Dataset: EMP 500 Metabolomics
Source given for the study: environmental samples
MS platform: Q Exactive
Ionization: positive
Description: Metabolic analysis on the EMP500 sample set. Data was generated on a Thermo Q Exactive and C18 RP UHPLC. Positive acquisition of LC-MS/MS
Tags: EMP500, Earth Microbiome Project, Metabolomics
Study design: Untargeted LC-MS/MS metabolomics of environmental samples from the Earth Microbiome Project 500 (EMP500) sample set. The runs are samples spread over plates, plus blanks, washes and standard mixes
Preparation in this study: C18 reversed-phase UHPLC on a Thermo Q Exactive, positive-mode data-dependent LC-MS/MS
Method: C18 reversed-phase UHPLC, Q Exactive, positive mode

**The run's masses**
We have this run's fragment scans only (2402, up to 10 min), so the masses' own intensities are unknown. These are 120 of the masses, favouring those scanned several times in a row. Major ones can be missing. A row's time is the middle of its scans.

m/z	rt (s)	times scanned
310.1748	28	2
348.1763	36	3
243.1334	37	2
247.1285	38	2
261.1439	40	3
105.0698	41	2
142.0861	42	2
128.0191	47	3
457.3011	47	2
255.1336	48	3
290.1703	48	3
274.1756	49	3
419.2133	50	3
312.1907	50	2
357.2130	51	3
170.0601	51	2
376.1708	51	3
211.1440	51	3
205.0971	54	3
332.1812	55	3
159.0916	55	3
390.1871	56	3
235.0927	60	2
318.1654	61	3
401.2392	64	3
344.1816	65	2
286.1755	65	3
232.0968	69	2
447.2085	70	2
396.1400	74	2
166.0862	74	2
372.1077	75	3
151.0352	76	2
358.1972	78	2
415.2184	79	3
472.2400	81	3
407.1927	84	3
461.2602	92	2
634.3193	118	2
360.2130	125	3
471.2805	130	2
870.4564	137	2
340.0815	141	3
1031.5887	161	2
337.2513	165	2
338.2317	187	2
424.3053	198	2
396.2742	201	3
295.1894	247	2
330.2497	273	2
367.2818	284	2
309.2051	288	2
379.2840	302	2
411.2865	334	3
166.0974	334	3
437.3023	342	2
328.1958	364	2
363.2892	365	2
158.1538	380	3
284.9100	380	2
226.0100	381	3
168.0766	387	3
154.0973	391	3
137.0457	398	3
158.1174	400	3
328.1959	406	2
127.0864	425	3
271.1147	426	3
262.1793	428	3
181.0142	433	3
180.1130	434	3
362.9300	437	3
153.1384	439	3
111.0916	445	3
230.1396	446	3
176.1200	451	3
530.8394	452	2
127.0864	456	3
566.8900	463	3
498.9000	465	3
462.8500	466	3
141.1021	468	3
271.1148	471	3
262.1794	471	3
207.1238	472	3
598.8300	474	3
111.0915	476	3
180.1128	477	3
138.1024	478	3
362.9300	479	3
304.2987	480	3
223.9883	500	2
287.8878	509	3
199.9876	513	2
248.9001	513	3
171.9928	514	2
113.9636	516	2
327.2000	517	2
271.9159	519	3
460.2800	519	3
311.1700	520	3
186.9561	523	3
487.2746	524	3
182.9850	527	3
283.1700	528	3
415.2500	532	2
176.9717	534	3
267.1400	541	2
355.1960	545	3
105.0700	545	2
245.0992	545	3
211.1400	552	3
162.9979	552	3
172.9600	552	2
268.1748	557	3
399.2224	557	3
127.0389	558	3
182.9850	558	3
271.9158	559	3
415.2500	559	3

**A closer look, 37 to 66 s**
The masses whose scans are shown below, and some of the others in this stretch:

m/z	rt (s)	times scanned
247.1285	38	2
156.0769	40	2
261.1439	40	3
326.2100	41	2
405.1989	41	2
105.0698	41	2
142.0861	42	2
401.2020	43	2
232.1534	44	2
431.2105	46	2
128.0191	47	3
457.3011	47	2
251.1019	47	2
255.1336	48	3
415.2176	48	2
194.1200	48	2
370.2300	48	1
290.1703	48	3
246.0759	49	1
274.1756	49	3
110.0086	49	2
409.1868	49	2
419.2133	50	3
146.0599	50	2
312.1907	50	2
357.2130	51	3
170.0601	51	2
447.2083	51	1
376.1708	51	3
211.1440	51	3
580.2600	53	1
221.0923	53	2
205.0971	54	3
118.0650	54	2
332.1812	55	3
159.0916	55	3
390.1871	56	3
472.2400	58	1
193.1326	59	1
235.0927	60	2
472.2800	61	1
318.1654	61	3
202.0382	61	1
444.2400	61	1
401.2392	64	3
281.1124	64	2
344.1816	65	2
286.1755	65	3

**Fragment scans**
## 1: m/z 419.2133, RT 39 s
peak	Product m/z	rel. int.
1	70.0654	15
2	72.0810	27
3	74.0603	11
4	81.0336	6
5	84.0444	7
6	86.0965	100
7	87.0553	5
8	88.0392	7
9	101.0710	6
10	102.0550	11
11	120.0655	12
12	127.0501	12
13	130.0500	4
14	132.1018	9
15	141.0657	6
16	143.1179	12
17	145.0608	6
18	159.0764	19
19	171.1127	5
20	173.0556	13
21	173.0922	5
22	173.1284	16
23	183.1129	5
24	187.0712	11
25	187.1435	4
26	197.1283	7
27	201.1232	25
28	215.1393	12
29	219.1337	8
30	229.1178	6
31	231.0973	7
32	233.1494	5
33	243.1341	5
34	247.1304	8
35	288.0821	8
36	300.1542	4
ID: Likely formula C17H30N4O8 ([M+H]+, ion C17H31N4O8+).
Peak formulas, by exact mass:
  288.0821 C10H14N3O7+
  243.1341 C11H19N2O4+
  233.1494 C10H21N2O4+
  231.0973 C9H15N2O5+
  229.1178 C10H17N2O4+
  219.1337 C9H19N2O4+
  215.1393 C10H19N2O3+
  201.1232 C9H17N2O3+
  197.1283 C10H17N2O2+
  187.0712 C7H11N2O4+
  183.1129 C9H15N2O2+
  173.1284 C8H17N2O2+
  173.0922 C7H13N2O3+
  173.0556 C6H9N2O4+
  171.1127 C8H15N2O2+
  159.0764 C6H11N2O3+
  145.0608 C5H9N2O3+
  143.1179 C7H15N2O+
  141.0657 C6H9N2O2+
  132.1018 C6H14NO2+
  130.0500 C5H8NO3+
  127.0501 C5H7N2O2+
  120.0655 C4H10NO3+
  102.0550 C4H8NO2+
  101.0710 C4H9N2O+
  88.0392 C3H6NO2+
  87.0553 C3H7N2O+
  86.0965 C5H12N+
  84.0444 C4H6NO+
  81.0336 C5H5O+
  74.0603 C3H8NO+
  72.0810 C4H10N+
  70.0654 C4H8N+

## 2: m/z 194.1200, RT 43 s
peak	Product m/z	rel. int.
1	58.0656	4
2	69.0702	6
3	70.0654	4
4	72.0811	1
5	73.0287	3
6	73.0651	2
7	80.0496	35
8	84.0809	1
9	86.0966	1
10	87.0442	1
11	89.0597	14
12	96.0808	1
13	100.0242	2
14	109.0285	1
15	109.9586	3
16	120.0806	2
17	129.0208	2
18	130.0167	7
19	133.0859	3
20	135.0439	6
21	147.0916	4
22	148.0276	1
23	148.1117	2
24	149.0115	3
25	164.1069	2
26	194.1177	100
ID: Likely formula C11H15NO2 ([M+H]+, ion C11H16NO2+).
Peak formulas, by exact mass:
  194.1177 precursor
  164.1069 C10H14NO+ (loss of CH2O)
  148.1117 C10H14N+ (loss of CH2O2)
  135.0439 C8H7O2+ (loss of C3H9N)
  120.0806 C8H10N+ (loss of C3H6O2)
  80.0496 C5H6N+
  73.0651 C4H9O+
  73.0287 C3H5O2+
  70.0654 C4H8N+
  69.0702 C5H9+
  58.0656 C3H8N+

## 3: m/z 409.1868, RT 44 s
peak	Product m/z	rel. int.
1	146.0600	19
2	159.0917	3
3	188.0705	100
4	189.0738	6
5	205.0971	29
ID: Ion formula C22H25N4O4+; adduct and structure open. Likely class: Indoles and derivatives.
Peak formulas, by exact mass:
  205.0971 C11H13N2O2+
  188.0705 C11H10NO2+
  146.0600 C9H8NO+

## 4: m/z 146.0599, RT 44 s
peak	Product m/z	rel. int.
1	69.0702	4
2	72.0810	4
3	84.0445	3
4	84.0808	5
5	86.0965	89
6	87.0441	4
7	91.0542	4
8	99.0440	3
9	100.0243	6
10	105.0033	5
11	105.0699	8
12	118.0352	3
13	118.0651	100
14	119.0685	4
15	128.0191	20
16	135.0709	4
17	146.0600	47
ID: Ion formula C9H8NO+; adduct and structure open. A better scan would help confirm this.

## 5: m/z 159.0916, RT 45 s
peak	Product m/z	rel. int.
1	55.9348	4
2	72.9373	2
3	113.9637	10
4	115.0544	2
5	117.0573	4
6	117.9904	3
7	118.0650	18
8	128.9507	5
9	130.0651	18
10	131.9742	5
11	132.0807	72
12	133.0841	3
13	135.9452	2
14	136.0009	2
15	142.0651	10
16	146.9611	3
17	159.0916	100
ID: Ion formula C10H11N2+; adduct and structure open.
Peak formulas, by exact mass:
  159.0916 precursor
  142.0651 C10H8N+ (loss of NH3)
  132.0807 C9H10N+ (loss of HCN)
  130.0651 C9H8N+ (loss of CH3N)
  118.0650 C8H8N+ (loss of C2H3N)

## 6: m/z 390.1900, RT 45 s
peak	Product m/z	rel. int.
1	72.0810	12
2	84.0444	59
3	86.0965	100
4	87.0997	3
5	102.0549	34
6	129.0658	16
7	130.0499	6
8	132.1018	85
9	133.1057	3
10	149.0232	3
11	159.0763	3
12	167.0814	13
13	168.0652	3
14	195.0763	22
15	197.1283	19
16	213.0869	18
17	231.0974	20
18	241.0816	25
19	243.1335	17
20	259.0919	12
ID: Low-mass fragments fit 167.0814 C8H11N2O2+, 132.1018 C6H14NO2+, 130.0499 C5H8NO3+, 129.0658 C5H9N2O2+, 102.0549 C4H8NO2+, 86.0965 C5H12N+, 84.0444 C4H6NO+, 72.0810 C4H10N+.

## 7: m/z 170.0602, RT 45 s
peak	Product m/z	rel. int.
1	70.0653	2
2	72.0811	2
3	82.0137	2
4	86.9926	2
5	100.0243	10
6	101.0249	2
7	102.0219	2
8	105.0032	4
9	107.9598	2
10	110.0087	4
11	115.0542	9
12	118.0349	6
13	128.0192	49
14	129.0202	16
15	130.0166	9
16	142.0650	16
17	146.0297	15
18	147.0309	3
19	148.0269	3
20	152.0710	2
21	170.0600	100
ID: Ion formula probably C11H8NO+.

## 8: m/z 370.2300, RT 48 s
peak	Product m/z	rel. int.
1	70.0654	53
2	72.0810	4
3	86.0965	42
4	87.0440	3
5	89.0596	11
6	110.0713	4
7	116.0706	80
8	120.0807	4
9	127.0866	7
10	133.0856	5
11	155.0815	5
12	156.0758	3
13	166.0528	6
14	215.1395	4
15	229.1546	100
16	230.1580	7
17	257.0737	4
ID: Low-mass fragments fit 127.0866 C6H11N2O+, 116.0706 C5H10NO2+, 89.0596 C4H9O2+, 86.0965 C5H12N+, 70.0654 C4H8N+.

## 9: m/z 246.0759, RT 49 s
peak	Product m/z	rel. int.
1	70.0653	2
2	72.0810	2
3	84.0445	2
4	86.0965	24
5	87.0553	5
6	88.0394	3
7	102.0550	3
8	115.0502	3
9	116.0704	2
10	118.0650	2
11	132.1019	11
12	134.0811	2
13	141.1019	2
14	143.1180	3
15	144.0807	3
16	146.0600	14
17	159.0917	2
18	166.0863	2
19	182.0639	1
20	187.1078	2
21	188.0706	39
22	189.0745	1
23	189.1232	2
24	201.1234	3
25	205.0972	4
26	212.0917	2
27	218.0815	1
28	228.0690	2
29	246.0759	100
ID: Ion formula probably C13H12NO4+.
Peak formulas, by exact mass:
  246.0759 precursor
  188.0706 C11H10NO2+ (loss of C2H2O2)
  146.0600 C9H8NO+
  144.0807 C10H10N+
  118.0650 C8H8N+
  88.0394 C3H6NO2+
  84.0445 C4H6NO+

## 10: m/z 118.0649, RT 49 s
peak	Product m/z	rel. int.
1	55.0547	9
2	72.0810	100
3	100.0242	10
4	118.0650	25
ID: Ion formula C8H8N+; adduct and structure open. Some main peaks are unassigned, so the spectrum may be mixed.

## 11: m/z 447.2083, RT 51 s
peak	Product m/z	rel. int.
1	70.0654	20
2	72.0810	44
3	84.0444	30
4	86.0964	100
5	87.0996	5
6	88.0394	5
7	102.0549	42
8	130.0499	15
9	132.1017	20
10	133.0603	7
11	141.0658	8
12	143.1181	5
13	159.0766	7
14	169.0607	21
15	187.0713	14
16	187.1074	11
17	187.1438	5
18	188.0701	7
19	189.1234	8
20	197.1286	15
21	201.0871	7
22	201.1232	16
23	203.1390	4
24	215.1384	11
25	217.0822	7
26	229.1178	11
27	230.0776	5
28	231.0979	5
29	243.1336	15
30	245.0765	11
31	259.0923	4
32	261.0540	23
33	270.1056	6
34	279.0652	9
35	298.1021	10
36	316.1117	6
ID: Likely formula C18H30N4O9 ([M+H]+, ion C18H31N4O9+). Likely class: Polypeptides.
Peak formulas, by exact mass:
  298.1021 C12H16N3O6+
  245.0765 C9H13N2O6+
  243.1336 C11H19N2O4+
  231.0979 C9H15N2O5+
  230.0776 C8H12N3O5+
  229.1178 C10H17N2O4+
  217.0822 C8H13N2O5+
  215.1384 C10H19N2O3+
  201.1232 C9H17N2O3+
  201.0871 C8H13N2O4+
  197.1286 C10H17N2O2+
  189.1234 C8H17N2O3+
  188.0701 C11H10NO2+
  187.1438 C9H19N2O2+
  187.1074 C8H15N2O3+
  187.0713 C7H11N2O4+
  169.0607 C7H9N2O3+
  159.0766 C6H11N2O3+
  143.1181 C7H15N2O+
  141.0658 C6H9N2O2+
  133.0603 C4H9N2O3+
  132.1017 C6H14NO2+
  130.0499 C5H8NO3+
  102.0549 C4H8NO2+
  88.0394 C3H6NO2+
  86.0964 C5H12N+
  84.0444 C4H6NO+
  72.0810 C4H10N+
  70.0654 C4H8N+

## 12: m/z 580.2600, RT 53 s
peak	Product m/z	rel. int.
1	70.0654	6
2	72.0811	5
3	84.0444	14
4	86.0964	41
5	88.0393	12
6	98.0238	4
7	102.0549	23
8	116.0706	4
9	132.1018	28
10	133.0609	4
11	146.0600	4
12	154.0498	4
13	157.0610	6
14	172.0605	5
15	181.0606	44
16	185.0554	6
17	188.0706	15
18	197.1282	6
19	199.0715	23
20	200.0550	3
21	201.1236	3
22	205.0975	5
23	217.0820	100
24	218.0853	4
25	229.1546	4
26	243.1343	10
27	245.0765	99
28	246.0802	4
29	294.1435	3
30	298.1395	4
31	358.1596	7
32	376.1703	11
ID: Low-mass fragments fit 157.0610 C6H9N2O3+, 132.1018 C6H14NO2+, 102.0549 C4H8NO2+, 88.0393 C3H6NO2+, 86.0964 C5H12N+, 84.0444 C4H6NO+, 70.0654 C4H8N+.

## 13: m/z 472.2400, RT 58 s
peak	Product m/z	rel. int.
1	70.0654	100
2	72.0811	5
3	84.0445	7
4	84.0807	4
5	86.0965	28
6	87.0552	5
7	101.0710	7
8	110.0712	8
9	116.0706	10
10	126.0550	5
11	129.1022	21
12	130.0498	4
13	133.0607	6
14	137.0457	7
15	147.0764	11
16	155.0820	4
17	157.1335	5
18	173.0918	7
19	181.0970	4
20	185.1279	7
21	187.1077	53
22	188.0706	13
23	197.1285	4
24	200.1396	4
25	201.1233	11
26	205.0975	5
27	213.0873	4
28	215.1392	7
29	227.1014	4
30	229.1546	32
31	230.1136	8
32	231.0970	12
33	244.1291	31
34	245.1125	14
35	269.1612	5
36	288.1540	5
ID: Likely formula C20H33N5O8 ([M+H]+, ion C20H34N5O8+).
Peak formulas, by exact mass:
  288.1540 C12H22N3O5+
  269.1612 C12H21N4O3+
  245.1125 C10H17N2O5+
  244.1291 C10H18N3O4+
  231.0970 C9H15N2O5+
  230.1136 C9H16N3O4+
  229.1546 C11H21N2O3+
  215.1392 C10H19N2O3+
  213.0873 C9H13N2O4+
  205.0975 C11H13N2O2+
  201.1233 C9H17N2O3+
  197.1285 C10H17N2O2+
  188.0706 C11H10NO2+
  187.1077 C8H15N2O3+
  185.1279 C9H17N2O2+
  173.0918 C7H13N2O3+
  157.1335 C8H17N2O+
  155.0820 C7H11N2O2+
  147.0764 C5H11N2O3+
  137.0457 C5H5N4O+
  133.0607 C4H9N2O3+
  129.1022 C6H13N2O+
  126.0550 C6H8NO2+
  116.0706 C5H10NO2+
  110.0712 C5H8N3+
  101.0710 C4H9N2O+
  87.0552 C3H7N2O+
  86.0965 C5H12N+
  84.0807 C5H10N+
  84.0445 C4H6NO+
  72.0811 C4H10N+
  70.0654 C4H8N+

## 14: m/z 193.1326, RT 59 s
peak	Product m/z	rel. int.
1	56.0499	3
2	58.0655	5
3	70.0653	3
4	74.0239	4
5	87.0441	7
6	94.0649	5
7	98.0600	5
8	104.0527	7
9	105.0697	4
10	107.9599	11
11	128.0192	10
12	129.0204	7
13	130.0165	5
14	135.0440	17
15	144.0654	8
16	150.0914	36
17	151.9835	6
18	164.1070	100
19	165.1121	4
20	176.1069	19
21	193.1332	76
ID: Ion formula C11H17N2O+; adduct and structure open. A better scan would help confirm this.
Peak formulas, by exact mass:
  193.1332 precursor
  176.1069 C11H14NO+ (loss of NH3)
  164.1070 C10H14NO+ (loss of CH3N)
  150.0914 C9H12NO+ (loss of C2H5N)
  98.0600 C5H8NO+ (loss of C6H9N)
  94.0649 C6H8N+ (loss of C5H9NO)
  58.0655 C3H8N+

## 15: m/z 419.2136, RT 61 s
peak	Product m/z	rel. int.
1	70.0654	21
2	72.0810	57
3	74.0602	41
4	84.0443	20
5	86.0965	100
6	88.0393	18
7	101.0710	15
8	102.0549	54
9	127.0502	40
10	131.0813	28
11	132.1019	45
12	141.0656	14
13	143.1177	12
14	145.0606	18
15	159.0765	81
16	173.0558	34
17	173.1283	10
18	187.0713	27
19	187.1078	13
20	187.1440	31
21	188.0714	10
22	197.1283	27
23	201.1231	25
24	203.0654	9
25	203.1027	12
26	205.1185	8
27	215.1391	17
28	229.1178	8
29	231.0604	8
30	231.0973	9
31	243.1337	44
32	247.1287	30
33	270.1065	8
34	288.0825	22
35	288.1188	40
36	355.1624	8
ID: Likely formula C17H30N4O8 ([M+H]+, ion C17H31N4O8+).
Peak formulas, by exact mass:
  288.1188 C11H18N3O6+
  288.0825 C10H14N3O7+
  247.1287 C10H19N2O5+
  243.1337 C11H19N2O4+
  231.0973 C9H15N2O5+
  231.0604 C8H11N2O6+
  229.1178 C10H17N2O4+
  215.1391 C10H19N2O3+
  205.1185 C8H17N2O4+
  203.1027 C8H15N2O4+
  203.0654 C7H11N2O5+
  201.1231 C9H17N2O3+
  197.1283 C10H17N2O2+
  188.0714 C11H10NO2+
  187.1440 C9H19N2O2+
  187.1078 C8H15N2O3+
  187.0713 C7H11N2O4+
  173.1283 C8H17N2O2+
  173.0558 C6H9N2O4+
  159.0765 C6H11N2O3+
  145.0606 C5H9N2O3+
  143.1177 C7H15N2O+
  141.0656 C6H9N2O2+
  132.1019 C6H14NO2+
  131.0813 C5H11N2O2+
  127.0502 C5H7N2O2+
  102.0549 C4H8NO2+
  101.0710 C4H9N2O+
  88.0393 C3H6NO2+
  86.0965 C5H12N+
  84.0443 C4H6NO+
  74.0602 C3H8NO+
  72.0810 C4H10N+
  70.0654 C4H8N+

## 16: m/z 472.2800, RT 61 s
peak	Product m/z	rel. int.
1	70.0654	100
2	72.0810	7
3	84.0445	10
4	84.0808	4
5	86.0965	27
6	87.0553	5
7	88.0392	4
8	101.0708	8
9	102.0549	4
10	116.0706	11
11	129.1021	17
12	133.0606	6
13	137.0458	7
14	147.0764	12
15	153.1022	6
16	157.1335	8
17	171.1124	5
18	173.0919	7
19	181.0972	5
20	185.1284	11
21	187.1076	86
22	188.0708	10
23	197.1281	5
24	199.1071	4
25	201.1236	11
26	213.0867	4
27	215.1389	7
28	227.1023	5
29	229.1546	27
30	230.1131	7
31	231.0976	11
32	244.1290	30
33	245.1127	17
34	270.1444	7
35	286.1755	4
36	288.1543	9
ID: Tentative formulas, best first: C26H38N3O5+, score 0.43. Low-mass fragments fit 173.0919 C7H13N2O3+, 157.1335 C8H17N2O+, 153.1022 C8H13N2O+, 147.0764 C5H11N2O3+, 137.0458 C5H5N4O+, 129.1021 C6H13N2O+, 116.0706 C5H10NO2+, 101.0708 C4H9N2O+, 86.0965 C5H12N+, 84.0445 C4H6NO+, 72.0810 C4H10N+, 70.0654 C4H8N+.

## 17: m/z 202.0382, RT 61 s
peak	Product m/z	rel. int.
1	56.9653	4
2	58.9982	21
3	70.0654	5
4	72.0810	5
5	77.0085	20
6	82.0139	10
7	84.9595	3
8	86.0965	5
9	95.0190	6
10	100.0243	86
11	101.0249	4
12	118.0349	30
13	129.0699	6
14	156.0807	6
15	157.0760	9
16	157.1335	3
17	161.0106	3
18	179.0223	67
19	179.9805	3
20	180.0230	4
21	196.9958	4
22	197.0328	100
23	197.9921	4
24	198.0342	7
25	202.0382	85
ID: Unknown.

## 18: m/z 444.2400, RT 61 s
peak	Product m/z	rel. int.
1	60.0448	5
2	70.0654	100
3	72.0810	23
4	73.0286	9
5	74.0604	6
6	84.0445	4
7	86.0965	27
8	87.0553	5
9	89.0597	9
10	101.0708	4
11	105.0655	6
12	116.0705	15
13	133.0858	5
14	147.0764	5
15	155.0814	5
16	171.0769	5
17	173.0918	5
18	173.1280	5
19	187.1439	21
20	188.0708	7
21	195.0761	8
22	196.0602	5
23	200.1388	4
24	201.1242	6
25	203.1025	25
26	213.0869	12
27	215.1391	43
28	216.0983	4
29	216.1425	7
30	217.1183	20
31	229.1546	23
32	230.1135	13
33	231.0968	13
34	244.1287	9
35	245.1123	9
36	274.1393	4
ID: Low-mass fragments fit 116.0705 C5H10NO2+, 105.0655 C3H9N2O2+, 89.0597 C4H9O2+, 86.0965 C5H12N+, 74.0604 C3H8NO+, 73.0286 C3H5O2+, 72.0810 C4H10N+, 70.0654 C4H8N+.

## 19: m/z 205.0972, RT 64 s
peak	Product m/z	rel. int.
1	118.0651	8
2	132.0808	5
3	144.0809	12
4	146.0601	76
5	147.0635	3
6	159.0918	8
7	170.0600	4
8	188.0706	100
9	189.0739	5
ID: Tryptophan, C11H12N2O2, [M+H]+, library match (level 2). SMILES NC(Cc1c[nH]c2ccccc12)C(=O)O The isomer O=C(O)CNCc1c[nH]c2ccccc12 fits about as well. Compound class: Organoheterocyclic compounds / Indoles and derivatives.
Peak formulas, by exact mass:
  188.0706 C11H10NO2+ (loss of NH3)
  170.0600 C11H8NO+ (loss of H2O + NH3)
  159.0918 C10H11N2+ (loss of CH2O2)
  146.0601 C9H8NO+ (loss of C2H5NO)
  144.0809 C10H10N+ (loss of CH3NO2)
  132.0808 C9H10N+ (loss of C2H3NO2)
  118.0651 C8H8N+ (loss of C3H5NO2)

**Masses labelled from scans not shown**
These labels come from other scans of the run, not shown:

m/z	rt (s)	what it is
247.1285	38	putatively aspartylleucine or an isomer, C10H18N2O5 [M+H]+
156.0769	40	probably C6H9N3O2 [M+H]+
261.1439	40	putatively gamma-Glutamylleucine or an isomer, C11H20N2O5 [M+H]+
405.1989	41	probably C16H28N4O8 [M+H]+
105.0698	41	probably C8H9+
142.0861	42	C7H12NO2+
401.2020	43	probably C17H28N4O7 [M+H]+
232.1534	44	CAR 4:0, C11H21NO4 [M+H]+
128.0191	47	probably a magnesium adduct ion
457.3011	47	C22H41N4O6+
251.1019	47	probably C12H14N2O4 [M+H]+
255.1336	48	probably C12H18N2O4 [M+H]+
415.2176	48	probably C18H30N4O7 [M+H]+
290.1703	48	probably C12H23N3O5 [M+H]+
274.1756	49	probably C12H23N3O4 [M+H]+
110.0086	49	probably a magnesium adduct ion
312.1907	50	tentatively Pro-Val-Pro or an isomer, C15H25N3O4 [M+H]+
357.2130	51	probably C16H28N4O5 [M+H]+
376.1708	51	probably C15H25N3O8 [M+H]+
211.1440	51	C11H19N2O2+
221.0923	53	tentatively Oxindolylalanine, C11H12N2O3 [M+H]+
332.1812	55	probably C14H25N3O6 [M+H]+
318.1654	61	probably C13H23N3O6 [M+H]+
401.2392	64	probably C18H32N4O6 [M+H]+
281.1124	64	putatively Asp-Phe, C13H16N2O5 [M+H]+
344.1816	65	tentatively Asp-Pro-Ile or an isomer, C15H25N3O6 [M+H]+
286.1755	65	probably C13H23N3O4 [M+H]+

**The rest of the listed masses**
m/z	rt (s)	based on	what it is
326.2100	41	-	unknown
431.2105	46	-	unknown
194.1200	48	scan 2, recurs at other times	probably C11H15NO2 [M+H]+ (perhaps background, or a peak's tail)
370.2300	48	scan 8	unknown
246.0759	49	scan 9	tentatively C13H12NO4+
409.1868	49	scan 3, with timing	probably [2M+H]+ of the molecule that gives 205.0971 (putatively Tryptophan or an isomer)
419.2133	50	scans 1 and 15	probably C17H30N4O8 [M+H]+
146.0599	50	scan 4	probably C9H8NO+
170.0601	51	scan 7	tentatively C11H8NO+
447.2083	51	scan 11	probably C18H30N4O9 [M+H]+
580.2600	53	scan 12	unknown
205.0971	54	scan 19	putatively Tryptophan or an isomer, C11H12N2O2 [M+H]+
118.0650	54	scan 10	probably C8H8N+ (the spectrum may be mixed)
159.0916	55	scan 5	C10H11N2+
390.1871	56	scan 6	unknown
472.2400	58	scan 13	probably C20H33N5O8 [M+H]+
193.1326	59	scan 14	probably C11H17N2O+
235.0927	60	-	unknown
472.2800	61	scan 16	unknown
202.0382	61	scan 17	unknown
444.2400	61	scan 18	unknown

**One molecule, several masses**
- At 54 s, 2 masses probably come from one molecule, putatively Tryptophan or an isomer (C11H12N2O2): 205.0971 [M+H]+ and 409.1868 [2M+H]+.